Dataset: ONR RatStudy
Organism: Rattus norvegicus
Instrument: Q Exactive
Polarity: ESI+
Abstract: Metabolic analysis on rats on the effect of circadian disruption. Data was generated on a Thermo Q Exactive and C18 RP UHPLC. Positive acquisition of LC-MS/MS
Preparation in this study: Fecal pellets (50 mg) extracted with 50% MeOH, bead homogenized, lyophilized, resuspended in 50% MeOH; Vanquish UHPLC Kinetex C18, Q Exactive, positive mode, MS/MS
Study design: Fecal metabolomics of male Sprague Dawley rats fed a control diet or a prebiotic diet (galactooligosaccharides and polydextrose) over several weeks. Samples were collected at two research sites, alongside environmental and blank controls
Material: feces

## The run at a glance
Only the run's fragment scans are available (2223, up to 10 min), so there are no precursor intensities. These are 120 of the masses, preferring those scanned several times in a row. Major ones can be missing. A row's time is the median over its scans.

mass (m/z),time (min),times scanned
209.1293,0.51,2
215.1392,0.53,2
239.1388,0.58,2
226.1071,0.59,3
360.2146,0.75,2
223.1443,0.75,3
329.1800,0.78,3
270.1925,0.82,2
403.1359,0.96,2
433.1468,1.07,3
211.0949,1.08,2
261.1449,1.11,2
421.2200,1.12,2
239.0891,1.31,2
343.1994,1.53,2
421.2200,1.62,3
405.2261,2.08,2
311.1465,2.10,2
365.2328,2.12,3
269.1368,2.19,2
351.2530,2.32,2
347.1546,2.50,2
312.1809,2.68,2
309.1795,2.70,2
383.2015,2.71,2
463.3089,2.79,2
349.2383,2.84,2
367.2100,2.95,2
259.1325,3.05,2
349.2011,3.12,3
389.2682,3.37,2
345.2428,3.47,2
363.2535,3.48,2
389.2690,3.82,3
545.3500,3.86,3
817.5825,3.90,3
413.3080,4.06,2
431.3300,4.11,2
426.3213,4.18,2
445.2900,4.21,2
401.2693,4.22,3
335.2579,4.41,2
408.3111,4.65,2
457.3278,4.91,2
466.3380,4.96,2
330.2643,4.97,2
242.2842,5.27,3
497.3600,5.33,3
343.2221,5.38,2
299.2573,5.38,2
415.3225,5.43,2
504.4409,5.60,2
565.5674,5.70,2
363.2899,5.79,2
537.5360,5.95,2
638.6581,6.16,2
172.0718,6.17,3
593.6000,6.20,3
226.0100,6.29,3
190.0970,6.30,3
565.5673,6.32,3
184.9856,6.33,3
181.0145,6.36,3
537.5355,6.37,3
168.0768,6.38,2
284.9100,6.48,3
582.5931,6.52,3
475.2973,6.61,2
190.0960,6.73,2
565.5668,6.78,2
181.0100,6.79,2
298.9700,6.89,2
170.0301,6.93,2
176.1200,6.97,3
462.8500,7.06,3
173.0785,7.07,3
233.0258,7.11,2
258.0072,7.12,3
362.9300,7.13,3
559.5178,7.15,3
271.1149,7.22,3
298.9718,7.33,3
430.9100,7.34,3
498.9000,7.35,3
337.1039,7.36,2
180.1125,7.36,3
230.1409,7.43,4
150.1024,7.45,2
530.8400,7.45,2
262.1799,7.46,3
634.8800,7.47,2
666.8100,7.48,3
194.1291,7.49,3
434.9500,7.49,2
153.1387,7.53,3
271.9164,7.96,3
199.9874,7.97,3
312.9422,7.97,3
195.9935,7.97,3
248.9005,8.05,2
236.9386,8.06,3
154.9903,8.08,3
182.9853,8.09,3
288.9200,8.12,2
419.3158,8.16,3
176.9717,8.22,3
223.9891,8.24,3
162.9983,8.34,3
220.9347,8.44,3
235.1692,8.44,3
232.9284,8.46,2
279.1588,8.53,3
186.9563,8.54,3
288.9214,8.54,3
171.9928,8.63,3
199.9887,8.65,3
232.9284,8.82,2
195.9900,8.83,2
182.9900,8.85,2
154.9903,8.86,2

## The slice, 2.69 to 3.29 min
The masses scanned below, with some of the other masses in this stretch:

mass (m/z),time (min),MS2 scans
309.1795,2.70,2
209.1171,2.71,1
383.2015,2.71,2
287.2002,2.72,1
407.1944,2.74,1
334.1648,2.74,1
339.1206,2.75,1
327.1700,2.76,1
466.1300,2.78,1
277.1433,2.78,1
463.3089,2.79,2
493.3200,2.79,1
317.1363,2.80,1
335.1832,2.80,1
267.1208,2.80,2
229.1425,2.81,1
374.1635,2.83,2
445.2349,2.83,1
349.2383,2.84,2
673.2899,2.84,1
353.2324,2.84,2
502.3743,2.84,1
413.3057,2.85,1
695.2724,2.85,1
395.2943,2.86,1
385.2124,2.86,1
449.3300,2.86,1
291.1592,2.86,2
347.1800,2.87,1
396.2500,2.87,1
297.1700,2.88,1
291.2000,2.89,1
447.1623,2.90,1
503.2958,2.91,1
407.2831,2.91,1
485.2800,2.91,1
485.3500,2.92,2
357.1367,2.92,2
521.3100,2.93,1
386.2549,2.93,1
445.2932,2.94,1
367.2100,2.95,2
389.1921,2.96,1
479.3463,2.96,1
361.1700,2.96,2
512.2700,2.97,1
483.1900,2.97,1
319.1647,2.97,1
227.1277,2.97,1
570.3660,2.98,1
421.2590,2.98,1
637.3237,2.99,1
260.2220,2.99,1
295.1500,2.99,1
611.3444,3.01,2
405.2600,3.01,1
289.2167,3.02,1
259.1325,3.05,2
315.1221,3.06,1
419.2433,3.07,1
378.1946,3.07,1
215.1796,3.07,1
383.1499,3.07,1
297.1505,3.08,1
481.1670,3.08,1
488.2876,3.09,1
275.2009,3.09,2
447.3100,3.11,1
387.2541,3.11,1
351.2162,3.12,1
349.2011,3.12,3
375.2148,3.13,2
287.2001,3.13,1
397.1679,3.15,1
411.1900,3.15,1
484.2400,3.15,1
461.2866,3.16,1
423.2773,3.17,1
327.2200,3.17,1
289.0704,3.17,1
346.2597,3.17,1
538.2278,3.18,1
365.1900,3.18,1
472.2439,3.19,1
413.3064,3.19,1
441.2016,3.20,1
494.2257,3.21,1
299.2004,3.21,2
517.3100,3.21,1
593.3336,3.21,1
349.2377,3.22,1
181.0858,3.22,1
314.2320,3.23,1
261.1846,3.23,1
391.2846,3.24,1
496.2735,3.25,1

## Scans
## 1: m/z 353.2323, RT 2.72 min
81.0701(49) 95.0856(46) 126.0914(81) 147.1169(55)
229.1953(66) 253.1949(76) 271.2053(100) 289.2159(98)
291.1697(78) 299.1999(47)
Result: Likely formula C20H32O5 ([M+H]+, ion C20H33O5+). This scan alone may not settle the call. (p = 0.87).
Peak assignments:
  81.0701 = C6H9+
  95.0856 = C7H11+
  147.1169 = C11H15+
  229.1953 = C17H25+
  253.1949 = C19H25+
  271.2053 = C19H27O+
  289.2159 = C19H29O2+ (CH2O2 + H2O lost)
  299.1999 = C20H27O2+ (3 H2O lost)

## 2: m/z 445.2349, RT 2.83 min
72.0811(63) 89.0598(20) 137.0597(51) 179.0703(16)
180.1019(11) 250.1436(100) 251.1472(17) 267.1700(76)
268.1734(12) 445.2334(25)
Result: Tentatively JBIR-94, COc1cc(CCC(=O)NCCCCNC(=O)CCc2ccc(O)c(OC)c2)ccc1O or a related isomer (C24H32N2O6, [M+H]+). (p = 0.52).
Peak assignments:
  72.0811 = C4H10N+
  137.0597 = C8H9O2+
  179.0703 = C10H11O3+
  180.1019 = C10H14NO2+
  250.1436 = C14H20NO3+
  267.1700 = C14H23N2O3+
  445.2334 = precursor
Ranked candidates for C24H32N2O6 [M+H]+:
  JBIR-94, COc1cc(CCC(=O)NCCCCNC(=O)CCc2ccc(O)c(OC)c2)ccc1O: 0.41
  COc1ccc(CCC(=O)NCCCCNC(=O)CCc2ccc(OC)c(O)c2)cc1O (in silico): 0.03
  not listed: 0.56

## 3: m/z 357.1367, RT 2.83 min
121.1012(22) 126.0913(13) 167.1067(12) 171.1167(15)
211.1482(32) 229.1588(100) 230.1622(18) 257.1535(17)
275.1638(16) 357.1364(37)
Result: Likely formula C17H24O6S ([M+H]+, ion C17H25O6S+). (p = 0.72).
Peak assignments:
  121.1012 = C9H13+
  167.1067 = C10H15O2+
  171.1167 = C13H15+
  211.1482 = C16H19+
  229.1588 = C16H21O+
  257.1535 = C17H21O2+
  275.1638 = C17H23O3+ (H2O3S lost)
  357.1364 = precursor

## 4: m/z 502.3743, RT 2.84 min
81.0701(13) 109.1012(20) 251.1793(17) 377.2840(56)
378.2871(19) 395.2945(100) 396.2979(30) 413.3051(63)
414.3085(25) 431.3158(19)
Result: Likely formula C27H48O7 ([M+NH4]+, ion C27H52NO7+).

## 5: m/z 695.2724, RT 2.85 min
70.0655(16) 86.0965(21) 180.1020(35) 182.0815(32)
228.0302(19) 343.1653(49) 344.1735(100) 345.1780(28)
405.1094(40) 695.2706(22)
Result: By mass alone: 86.0965 C5H12N+, 70.0655 C4H8N+. Formula: undetermined. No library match.

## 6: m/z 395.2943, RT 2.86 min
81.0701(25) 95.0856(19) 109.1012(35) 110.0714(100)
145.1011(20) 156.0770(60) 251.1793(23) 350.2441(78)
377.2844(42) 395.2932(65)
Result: Composition C27H39O2+; not identified further. This scan alone may not settle the call. (p = 0.98).
Peak assignments:
  81.0701 = C6H9+
  95.0856 = C7H11+
  109.1012 = C8H13+
  145.1011 = C11H13+
  251.1793 = C19H23+
  377.2844 = C27H37O+ (H2O lost)
  395.2932 = precursor

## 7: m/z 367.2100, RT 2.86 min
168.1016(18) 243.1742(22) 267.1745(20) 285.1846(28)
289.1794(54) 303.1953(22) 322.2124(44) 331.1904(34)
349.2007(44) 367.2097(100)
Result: Likely formula C20H30O6 ([M+H]+, ion C20H31O6+). (p = 0.82).
Peak assignments:
  243.1742 = C17H23O+
  267.1745 = C19H23O+
  285.1846 = C19H25O2+
  289.1794 = C18H25O3+ (C2H6O3 lost)
  303.1953 = C19H27O3+ (CH2O2 + H2O lost)
  322.2124 = C19H30O4+•
  331.1904 = C20H27O4+ (2 H2O lost)
  349.2007 = C20H29O5+ (H2O lost)
  367.2097 = precursor

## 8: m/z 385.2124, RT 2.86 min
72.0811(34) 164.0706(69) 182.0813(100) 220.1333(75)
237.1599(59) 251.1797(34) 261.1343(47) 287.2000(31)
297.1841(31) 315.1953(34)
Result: Tentative formulas, best first: C22H29N2O4+ 0.52. Top candidate: [M+H]+ of C22H28N2O4. If C22H29N2O4+: fragment formulas: 315.1953 C20H27O3+, 297.1841 C20H25O2+, 287.2000 C19H27O2+, 251.1797 C19H23+, 237.1599 C13H21N2O2+, 220.1333 C13H18NO2+, 182.0813 C9H12NO3+, 164.0706 C9H10NO2+, 72.0811 C4H10N+. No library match.

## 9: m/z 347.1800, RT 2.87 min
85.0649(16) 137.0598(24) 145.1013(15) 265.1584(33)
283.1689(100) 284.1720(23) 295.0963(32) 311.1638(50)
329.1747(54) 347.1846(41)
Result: By mass alone: 145.1013 C11H13+. Formula: undetermined. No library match.

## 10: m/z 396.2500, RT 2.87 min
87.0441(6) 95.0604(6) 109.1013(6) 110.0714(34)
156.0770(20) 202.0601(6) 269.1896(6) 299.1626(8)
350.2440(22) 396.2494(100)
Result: Likely formula C20H33N3O5 ([M+H]+, ion C20H34N3O5+). (p = 0.90). Class: Carboxylic acids and derivatives.
Peak assignments:
  87.0441 = C4H7O2+
  95.0604 = C5H7N2+
  109.1013 = C8H13+
  110.0714 = C5H8N3+
  156.0770 = C6H10N3O2+
  202.0601 = C10H8N3O2+
  269.1896 = C19H25O+
  350.2440 = C19H32N3O3+ (CH2O2 lost)
  396.2494 = precursor
Ranked candidates for C20H33N3O5 [M+H]+:
  O=C(O)CCCCCCCCCCCCC(=O)NC(Cc1cnc[nH]1)C(=O)O (in silico): 0.15
  CCCCCCCCCCOC(=O)CCC(=O)NC(Cc1cnc[nH]1)C(=O)O (in silico): 0.03
  not listed: 0.82

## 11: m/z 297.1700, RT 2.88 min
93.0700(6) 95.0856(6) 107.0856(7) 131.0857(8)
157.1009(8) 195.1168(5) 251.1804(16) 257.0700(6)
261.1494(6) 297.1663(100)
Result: Neutral losses: 2 H2O to 261.1494. By mass alone: 131.0857 C10H11+, 107.0856 C8H11+, 95.0856 C7H11+, 93.0700 C7H9+. Formula: undetermined. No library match.

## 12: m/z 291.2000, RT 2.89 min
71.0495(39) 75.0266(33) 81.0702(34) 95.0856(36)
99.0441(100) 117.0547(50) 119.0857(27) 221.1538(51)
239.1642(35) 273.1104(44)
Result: By mass alone: 117.0547 C5H9O3+, 81.0702 C6H9+, 71.0495 C4H7O+. Formula: undetermined. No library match.

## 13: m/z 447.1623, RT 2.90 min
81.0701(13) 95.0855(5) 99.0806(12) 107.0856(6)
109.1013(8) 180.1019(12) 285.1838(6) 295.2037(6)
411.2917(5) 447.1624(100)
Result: By mass alone: 109.1013 C8H13+, 107.0856 C8H11+, 95.0855 C7H11+, 81.0701 C6H9+. Formula: undetermined. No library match.

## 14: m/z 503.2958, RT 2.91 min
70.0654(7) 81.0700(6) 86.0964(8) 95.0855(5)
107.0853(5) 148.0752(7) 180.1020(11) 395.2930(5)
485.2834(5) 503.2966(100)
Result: By mass alone: 107.0853 C8H11+, 95.0855 C7H11+, 86.0964 C5H12N+, 81.0700 C6H9+, 70.0654 C4H8N+. Tentative formulas, best first: C28H43N2O4S+ 0.09. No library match.

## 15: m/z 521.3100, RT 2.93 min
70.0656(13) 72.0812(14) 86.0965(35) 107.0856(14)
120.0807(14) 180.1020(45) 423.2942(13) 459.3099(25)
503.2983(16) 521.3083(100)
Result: Neutral losses: H2O to 503.2983. By mass alone: 120.0807 C8H10N+, 107.0856 C8H11+, 86.0965 C5H12N+, 72.0812 C4H10N+, 70.0656 C4H8N+. Tentative formulas, best first: C28H42N4NaO4+ 0.09. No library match.

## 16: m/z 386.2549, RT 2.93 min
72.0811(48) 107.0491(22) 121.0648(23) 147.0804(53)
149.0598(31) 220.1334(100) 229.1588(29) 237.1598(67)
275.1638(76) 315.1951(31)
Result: Best ion formula, uncertain: C20H36NO6+. This scan alone may not settle the call. (p = 0.90).
Peak assignments:
  107.0491 = C7H7O+
  121.0648 = C8H9O+
  147.0804 = C10H11O+
  149.0598 = C9H9O2+
  275.1638 = C17H23O3+
  315.1951 = C20H27O3+

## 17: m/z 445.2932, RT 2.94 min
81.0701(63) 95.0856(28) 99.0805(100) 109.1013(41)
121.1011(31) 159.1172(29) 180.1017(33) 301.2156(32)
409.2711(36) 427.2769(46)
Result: Neutral losses: 2 H2O to 409.2711. By mass alone: 159.1172 C12H15+, 121.1011 C9H13+, 109.1013 C8H13+, 95.0856 C7H11+, 81.0701 C6H9+. Formula: undetermined. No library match.

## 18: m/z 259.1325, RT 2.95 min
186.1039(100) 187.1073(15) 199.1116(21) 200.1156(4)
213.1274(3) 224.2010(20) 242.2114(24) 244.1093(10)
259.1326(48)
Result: Likely formula C16H18O3 ([M+H]+, ion C16H19O3+). (p = 0.76).
Peak assignments:
  186.1039 = C13H14O+•
  199.1116 = C14H15O+ (C2H4O2 lost)
  244.1093 = C15H16O3+•
  259.1326 = precursor

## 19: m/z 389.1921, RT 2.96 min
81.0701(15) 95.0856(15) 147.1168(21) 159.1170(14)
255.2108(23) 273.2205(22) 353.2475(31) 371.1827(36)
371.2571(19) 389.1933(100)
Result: Elutes with scan 7, and together they fit one molecule, C20H30O6, as [M+H]+ there and [M+Na]+ here. The ion is then C20H30NaO6+.
Peak assignments:
  81.0701 = C6H9+
  95.0856 = C7H11+
  147.1168 = C11H15+
  159.1170 = C12H15+
  371.1827 = C20H28NaO5+ (H2O lost)
  389.1933 = precursor

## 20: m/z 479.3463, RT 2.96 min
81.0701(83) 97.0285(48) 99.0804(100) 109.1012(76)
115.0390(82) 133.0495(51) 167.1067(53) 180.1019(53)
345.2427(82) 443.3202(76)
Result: By mass alone: 115.0390 C5H7O3+, 109.1012 C8H13+, 81.0701 C6H9+. Tentative formulas, best first: C27H47N2O5+ 0.47. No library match.

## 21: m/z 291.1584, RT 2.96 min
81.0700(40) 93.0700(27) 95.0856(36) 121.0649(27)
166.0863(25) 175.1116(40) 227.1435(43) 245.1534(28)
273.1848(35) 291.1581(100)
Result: Composition C17H23O4+; not identified further. (p = 0.99).
Peak assignments:
  81.0700 = C6H9+
  93.0700 = C7H9+
  95.0856 = C7H11+
  121.0649 = C8H9O+
  175.1116 = C12H15O+
  227.1435 = C16H19O+ (CH2O2 + H2O lost)
  245.1534 = C16H21O2+ (CH2O2 lost)
  291.1581 = precursor

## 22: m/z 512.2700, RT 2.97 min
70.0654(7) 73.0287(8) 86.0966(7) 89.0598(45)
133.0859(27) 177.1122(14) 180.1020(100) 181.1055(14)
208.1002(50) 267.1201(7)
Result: By mass alone: 89.0598 C4H9O2+, 86.0966 C5H12N+, 73.0287 C3H5O2+, 70.0654 C4H8N+. Tentative formulas, best first: C26H42NO7S+ 0.11. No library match.

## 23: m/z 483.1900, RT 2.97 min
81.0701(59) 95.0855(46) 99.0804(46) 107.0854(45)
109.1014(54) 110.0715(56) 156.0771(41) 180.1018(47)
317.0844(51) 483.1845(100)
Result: By mass alone: 109.1014 C8H13+, 107.0854 C8H11+, 95.0855 C7H11+, 81.0701 C6H9+. Formula: undetermined. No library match.

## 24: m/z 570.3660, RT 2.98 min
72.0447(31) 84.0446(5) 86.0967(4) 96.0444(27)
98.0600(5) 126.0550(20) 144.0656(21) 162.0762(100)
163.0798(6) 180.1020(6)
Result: Composition C30H52NO9+; not identified further. (p = 0.96).
Peak assignments:
  72.0447 = C3H6NO+
  84.0446 = C4H6NO+
  86.0967 = C5H12N+
  96.0444 = C5H6NO+
  98.0600 = C5H8NO+
  126.0550 = C6H8NO2+
  144.0656 = C6H10NO3+
  162.0762 = C6H12NO4+
  180.1020 = C10H14NO2+

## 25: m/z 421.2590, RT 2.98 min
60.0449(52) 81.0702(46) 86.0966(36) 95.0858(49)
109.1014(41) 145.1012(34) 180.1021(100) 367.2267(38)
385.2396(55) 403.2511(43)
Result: Neutral losses: 2 H2O to 385.2396, 3 H2O to 367.2267. By mass alone: 145.1012 C11H13+, 109.1014 C8H13+, 95.0858 C7H11+, 86.0966 C5H12N+, 81.0702 C6H9+, 60.0449 C2H6NO+. Tentative formulas, best first: C25H33N4O2+ 0.40. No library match.

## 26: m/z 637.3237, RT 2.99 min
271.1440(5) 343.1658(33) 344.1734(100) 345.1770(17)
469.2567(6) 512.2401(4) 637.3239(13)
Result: Likely formula C17H22N2O4 ([2M+H]+, ion C34H45N4O8+). Another ion of the same compound would help confirm this. (p = 0.72).
Peak assignments:
  271.1440 = C16H19N2O2+
  343.1658 = C19H23N2O4+
  344.1734 = C19H24N2O4+•
  637.3239 = precursor

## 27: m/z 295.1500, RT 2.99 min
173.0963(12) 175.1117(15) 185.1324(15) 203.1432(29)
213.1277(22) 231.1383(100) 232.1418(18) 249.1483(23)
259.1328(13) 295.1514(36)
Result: Best ion formula, uncertain: C11H23N2O7+. This spectrum alone may not be enough to confirm it. Much of the strong signal is not assigned to this ion.

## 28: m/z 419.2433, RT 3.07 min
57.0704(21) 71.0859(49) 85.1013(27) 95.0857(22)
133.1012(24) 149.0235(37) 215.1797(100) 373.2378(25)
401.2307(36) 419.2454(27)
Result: Composition C24H35O6+; not identified further. (p = 0.99).
Peak assignments:
  57.0704 = C4H9+
  71.0859 = C5H11+
  85.1013 = C6H13+
  95.0857 = C7H11+
  133.1012 = C10H13+
  149.0235 = C8H5O3+
  215.1797 = C16H23+
  373.2378 = C23H33O4+ (CH2O2 lost)
  401.2307 = C24H33O5+ (H2O lost)
  419.2454 = precursor

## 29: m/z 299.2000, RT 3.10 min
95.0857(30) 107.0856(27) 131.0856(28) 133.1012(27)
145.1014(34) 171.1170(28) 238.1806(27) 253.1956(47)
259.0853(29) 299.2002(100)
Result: Composition C20H27O2+; not identified further. (p = 1.00).
Peak assignments:
  95.0857 = C7H11+
  107.0856 = C8H11+
  131.0856 = C10H11+
  133.1012 = C10H13+
  145.1014 = C11H13+
  171.1170 = C13H15+
  253.1956 = C19H25+ (CH2O2 lost)
  299.2002 = precursor
Ranked candidates for C20H28O3 [M+H-H2O]+:
  CC(C)(O)c1ccc2c(c1)CCC1C(C)(C(=O)O)CCCC21C: 0.20
  not listed: 0.80

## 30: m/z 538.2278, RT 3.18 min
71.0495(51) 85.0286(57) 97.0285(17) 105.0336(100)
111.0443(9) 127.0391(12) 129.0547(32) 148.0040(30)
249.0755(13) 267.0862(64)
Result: Composition C26H36NO11+; not identified further. (p = 1.00).
Peak assignments:
  71.0495 = C4H7O+
  85.0286 = C4H5O2+
  97.0285 = C5H5O2+
  105.0336 = C7H5O+
  111.0443 = C6H7O2+
  127.0391 = C6H7O3+
  129.0547 = C6H9O3+
  249.0755 = C13H13O5+
  267.0862 = C13H15O6+

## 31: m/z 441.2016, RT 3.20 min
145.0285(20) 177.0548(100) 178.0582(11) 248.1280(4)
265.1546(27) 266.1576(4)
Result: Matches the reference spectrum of Diferuloyl putrescine. Formula C24H28N2O6, ion [M+H]+, structure COc1cc(C=CC(=O)NCCCCNC(=O)C=Cc2ccc(O)c(OC)c2)ccc1O.
Peak assignments:
  145.0285 = C9H5O2+
  177.0548 = C10H9O3+ feruloyl acylium
  248.1280 = C14H18NO3+ (*CCCCNC(=O)C=Cc1ccc(O)c(OC)c1)
  265.1546 = C14H21N2O3+ (*NCCCCNC(=O)C=Cc1ccc(O)c(OC)c1)

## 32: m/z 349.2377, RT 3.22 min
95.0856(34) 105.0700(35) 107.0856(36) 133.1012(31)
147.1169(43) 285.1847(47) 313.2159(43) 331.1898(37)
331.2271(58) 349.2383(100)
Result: Composition C21H33O4+; not identified further. (p = 1.00).
Peak assignments:
  95.0856 = C7H11+
  105.0700 = C8H9+
  107.0856 = C8H11+
  133.1012 = C10H13+
  147.1169 = C11H15+
  285.1847 = C19H25O2+
  313.2159 = C21H29O2+ (2 H2O lost)
  331.2271 = C21H31O3+ (H2O lost)
  349.2383 = precursor

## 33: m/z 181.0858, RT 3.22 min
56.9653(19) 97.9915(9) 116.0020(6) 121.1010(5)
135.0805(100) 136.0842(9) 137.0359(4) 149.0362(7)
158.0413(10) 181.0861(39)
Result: Likely formula C10H12O3 ([M+H]+, ion C10H13O3+). (p = 0.92).
Peak assignments:
  135.0805 = C9H11O+ (CH2O2 lost)
  181.0861 = precursor

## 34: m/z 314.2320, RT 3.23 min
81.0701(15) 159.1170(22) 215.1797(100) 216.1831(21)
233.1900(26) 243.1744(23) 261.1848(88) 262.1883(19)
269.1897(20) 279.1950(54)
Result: Composition C17H32NO4+; not identified further. (p = 0.92).
Peak assignments:
  81.0701 = C6H9+
  159.1170 = C12H15+
  215.1797 = C16H23+
  233.1900 = C16H25O+
  243.1744 = C17H23O+
  261.1848 = C17H25O2+ (2 H2O + NH3 lost)
  279.1950 = C17H27O3+ (H2O + NH3 lost)

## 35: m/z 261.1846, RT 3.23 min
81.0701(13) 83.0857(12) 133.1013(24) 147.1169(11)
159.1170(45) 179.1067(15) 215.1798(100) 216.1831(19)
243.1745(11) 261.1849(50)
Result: Composition C17H25O2+; not identified further. (p = 1.00).
Peak assignments:
  81.0701 = C6H9+
  83.0857 = C6H11+
  133.1013 = C10H13+
  147.1169 = C11H15+
  159.1170 = C12H15+
  179.1067 = C11H15O2+ (C6H10 lost)
  215.1798 = C16H23+ (CH2O2 lost)
  243.1745 = C17H23O+ (H2O lost)
  261.1849 = precursor

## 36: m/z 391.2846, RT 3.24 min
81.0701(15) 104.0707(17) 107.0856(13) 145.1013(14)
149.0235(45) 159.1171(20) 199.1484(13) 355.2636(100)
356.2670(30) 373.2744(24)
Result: Composition C24H39O4+; not identified further. (p = 1.00). Class: Steroids and steroid derivatives.
Peak assignments:
  81.0701 = C6H9+
  107.0856 = C8H11+
  145.1013 = C11H13+
  149.0235 = C8H5O3+
  159.1171 = C12H15+
  199.1484 = C15H19+
  355.2636 = C24H35O2+ (2 H2O lost)
  373.2744 = C24H37O3+ (H2O lost)

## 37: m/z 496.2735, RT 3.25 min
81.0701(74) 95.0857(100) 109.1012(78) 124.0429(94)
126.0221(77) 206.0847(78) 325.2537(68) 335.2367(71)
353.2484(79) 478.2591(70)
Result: Likely formula C26H41NO6S ([M+H]+, ion C26H42NO6S+). (p = 0.80). Class: Steroids and steroid derivatives.
Peak assignments:
  81.0701 = C6H9+
  95.0857 = C7H11+
  109.1012 = C8H13+
  124.0429 = C3H10NO2S+
  126.0221 = C2H8NO3S+
  206.0847 = C8H16NO3S+
  325.2537 = C23H33O+
  335.2367 = C24H31O+
  353.2484 = C24H33O2+
Ranked candidates for C26H41NO6S [M+H]+:
  CC(=CCC(=O)NCCS(=O)(=O)O)C1CCC2C3C(=O)CC4CC(O)CCC4(C)C3CCC12C (in silico): 0.09
  CC(CCC(=O)NCCS(=O)(=O)O)C1CCC2C3CCC4CC(O)CCC4(C)C3=CC(=O)C12C (in silico): 0.06
  not listed: 0.85

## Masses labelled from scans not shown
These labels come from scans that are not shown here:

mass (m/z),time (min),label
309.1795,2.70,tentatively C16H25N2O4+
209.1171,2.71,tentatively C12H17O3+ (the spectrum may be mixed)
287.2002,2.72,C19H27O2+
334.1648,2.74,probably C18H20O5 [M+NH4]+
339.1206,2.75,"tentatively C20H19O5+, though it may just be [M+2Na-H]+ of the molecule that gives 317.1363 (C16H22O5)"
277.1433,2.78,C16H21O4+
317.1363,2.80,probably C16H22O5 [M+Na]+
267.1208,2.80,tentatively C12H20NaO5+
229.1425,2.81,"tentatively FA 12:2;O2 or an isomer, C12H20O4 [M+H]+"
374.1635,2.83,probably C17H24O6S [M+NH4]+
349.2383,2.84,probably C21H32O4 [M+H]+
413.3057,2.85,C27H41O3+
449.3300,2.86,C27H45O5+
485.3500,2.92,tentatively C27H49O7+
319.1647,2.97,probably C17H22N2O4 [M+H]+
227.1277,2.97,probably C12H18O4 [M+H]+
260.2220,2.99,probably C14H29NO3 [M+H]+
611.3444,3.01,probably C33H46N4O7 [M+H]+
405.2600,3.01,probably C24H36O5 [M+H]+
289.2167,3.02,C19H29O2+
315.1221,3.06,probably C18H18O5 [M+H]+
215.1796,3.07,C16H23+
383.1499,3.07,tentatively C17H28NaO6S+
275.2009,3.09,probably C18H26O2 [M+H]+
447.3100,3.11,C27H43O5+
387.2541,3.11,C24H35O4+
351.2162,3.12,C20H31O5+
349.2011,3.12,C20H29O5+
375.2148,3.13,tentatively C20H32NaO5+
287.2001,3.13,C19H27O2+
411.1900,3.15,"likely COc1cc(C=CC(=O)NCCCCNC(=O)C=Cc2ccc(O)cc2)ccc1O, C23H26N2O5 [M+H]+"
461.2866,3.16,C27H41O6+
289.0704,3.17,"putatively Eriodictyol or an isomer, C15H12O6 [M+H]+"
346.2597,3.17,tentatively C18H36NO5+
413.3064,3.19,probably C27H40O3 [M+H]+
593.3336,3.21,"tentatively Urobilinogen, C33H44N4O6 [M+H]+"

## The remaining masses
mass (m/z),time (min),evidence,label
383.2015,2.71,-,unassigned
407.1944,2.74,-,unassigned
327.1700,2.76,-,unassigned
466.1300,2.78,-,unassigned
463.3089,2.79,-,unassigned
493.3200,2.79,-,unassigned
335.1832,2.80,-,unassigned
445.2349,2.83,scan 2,"tentatively JBIR-94 or an isomer, C24H32N2O6 [M+H]+"
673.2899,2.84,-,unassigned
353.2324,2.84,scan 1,probably C20H32O5 [M+H]+
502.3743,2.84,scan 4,probably C27H48O7 [M+NH4]+
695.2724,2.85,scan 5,unassigned
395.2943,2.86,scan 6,probably C27H39O2+
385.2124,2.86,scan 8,unassigned
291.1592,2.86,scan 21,C17H23O4+
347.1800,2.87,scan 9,unassigned
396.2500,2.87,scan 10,probably C20H33N3O5 [M+H]+
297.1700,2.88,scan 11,unassigned
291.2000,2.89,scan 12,unassigned
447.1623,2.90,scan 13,unassigned
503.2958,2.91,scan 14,unassigned
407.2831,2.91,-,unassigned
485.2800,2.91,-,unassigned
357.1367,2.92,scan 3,probably C17H24O6S [M+H]+
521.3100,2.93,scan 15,unassigned
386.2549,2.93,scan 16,tentatively C20H36NO6+
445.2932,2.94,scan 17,unassigned
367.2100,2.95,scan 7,probably C20H30O6 [M+H]+
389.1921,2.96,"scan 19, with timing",probably [M+Na]+ of the molecule that gives 367.2100 (C20H30O6)
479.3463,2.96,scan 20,unassigned
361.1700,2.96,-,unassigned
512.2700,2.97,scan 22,unassigned
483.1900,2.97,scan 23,unassigned
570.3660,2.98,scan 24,C30H52NO9+
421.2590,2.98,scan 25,unassigned
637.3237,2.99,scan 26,probably C17H22N2O4 [2M+H]+
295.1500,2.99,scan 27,tentatively C11H23N2O7+ (the spectrum may be mixed)
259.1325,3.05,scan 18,probably C16H18O3 [M+H]+
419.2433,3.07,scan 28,C24H35O6+
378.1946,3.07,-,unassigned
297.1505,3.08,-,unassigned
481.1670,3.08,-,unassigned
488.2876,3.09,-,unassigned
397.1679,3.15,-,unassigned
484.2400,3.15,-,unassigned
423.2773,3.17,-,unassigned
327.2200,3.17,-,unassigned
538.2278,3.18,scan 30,C26H36NO11+
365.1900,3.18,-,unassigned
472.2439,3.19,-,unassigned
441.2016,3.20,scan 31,"putatively Diferuloyl putrescine, C24H28N2O6 [M+H]+"
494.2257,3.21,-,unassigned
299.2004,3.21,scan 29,C20H27O2+
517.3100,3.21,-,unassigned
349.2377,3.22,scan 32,C21H33O4+
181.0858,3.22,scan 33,probably C10H12O3 [M+H]+
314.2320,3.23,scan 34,C17H32NO4+
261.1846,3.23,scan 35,C17H25O2+
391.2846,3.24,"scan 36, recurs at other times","C24H39O4+ (perhaps background, or a peak's tail)"
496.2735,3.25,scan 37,probably C26H41NO6S [M+H]+

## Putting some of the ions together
- At 2.95 min, 2 masses probably come from one molecule, C20H30O6: 367.2100 [M+H]+ and 389.1921 [M+Na]+.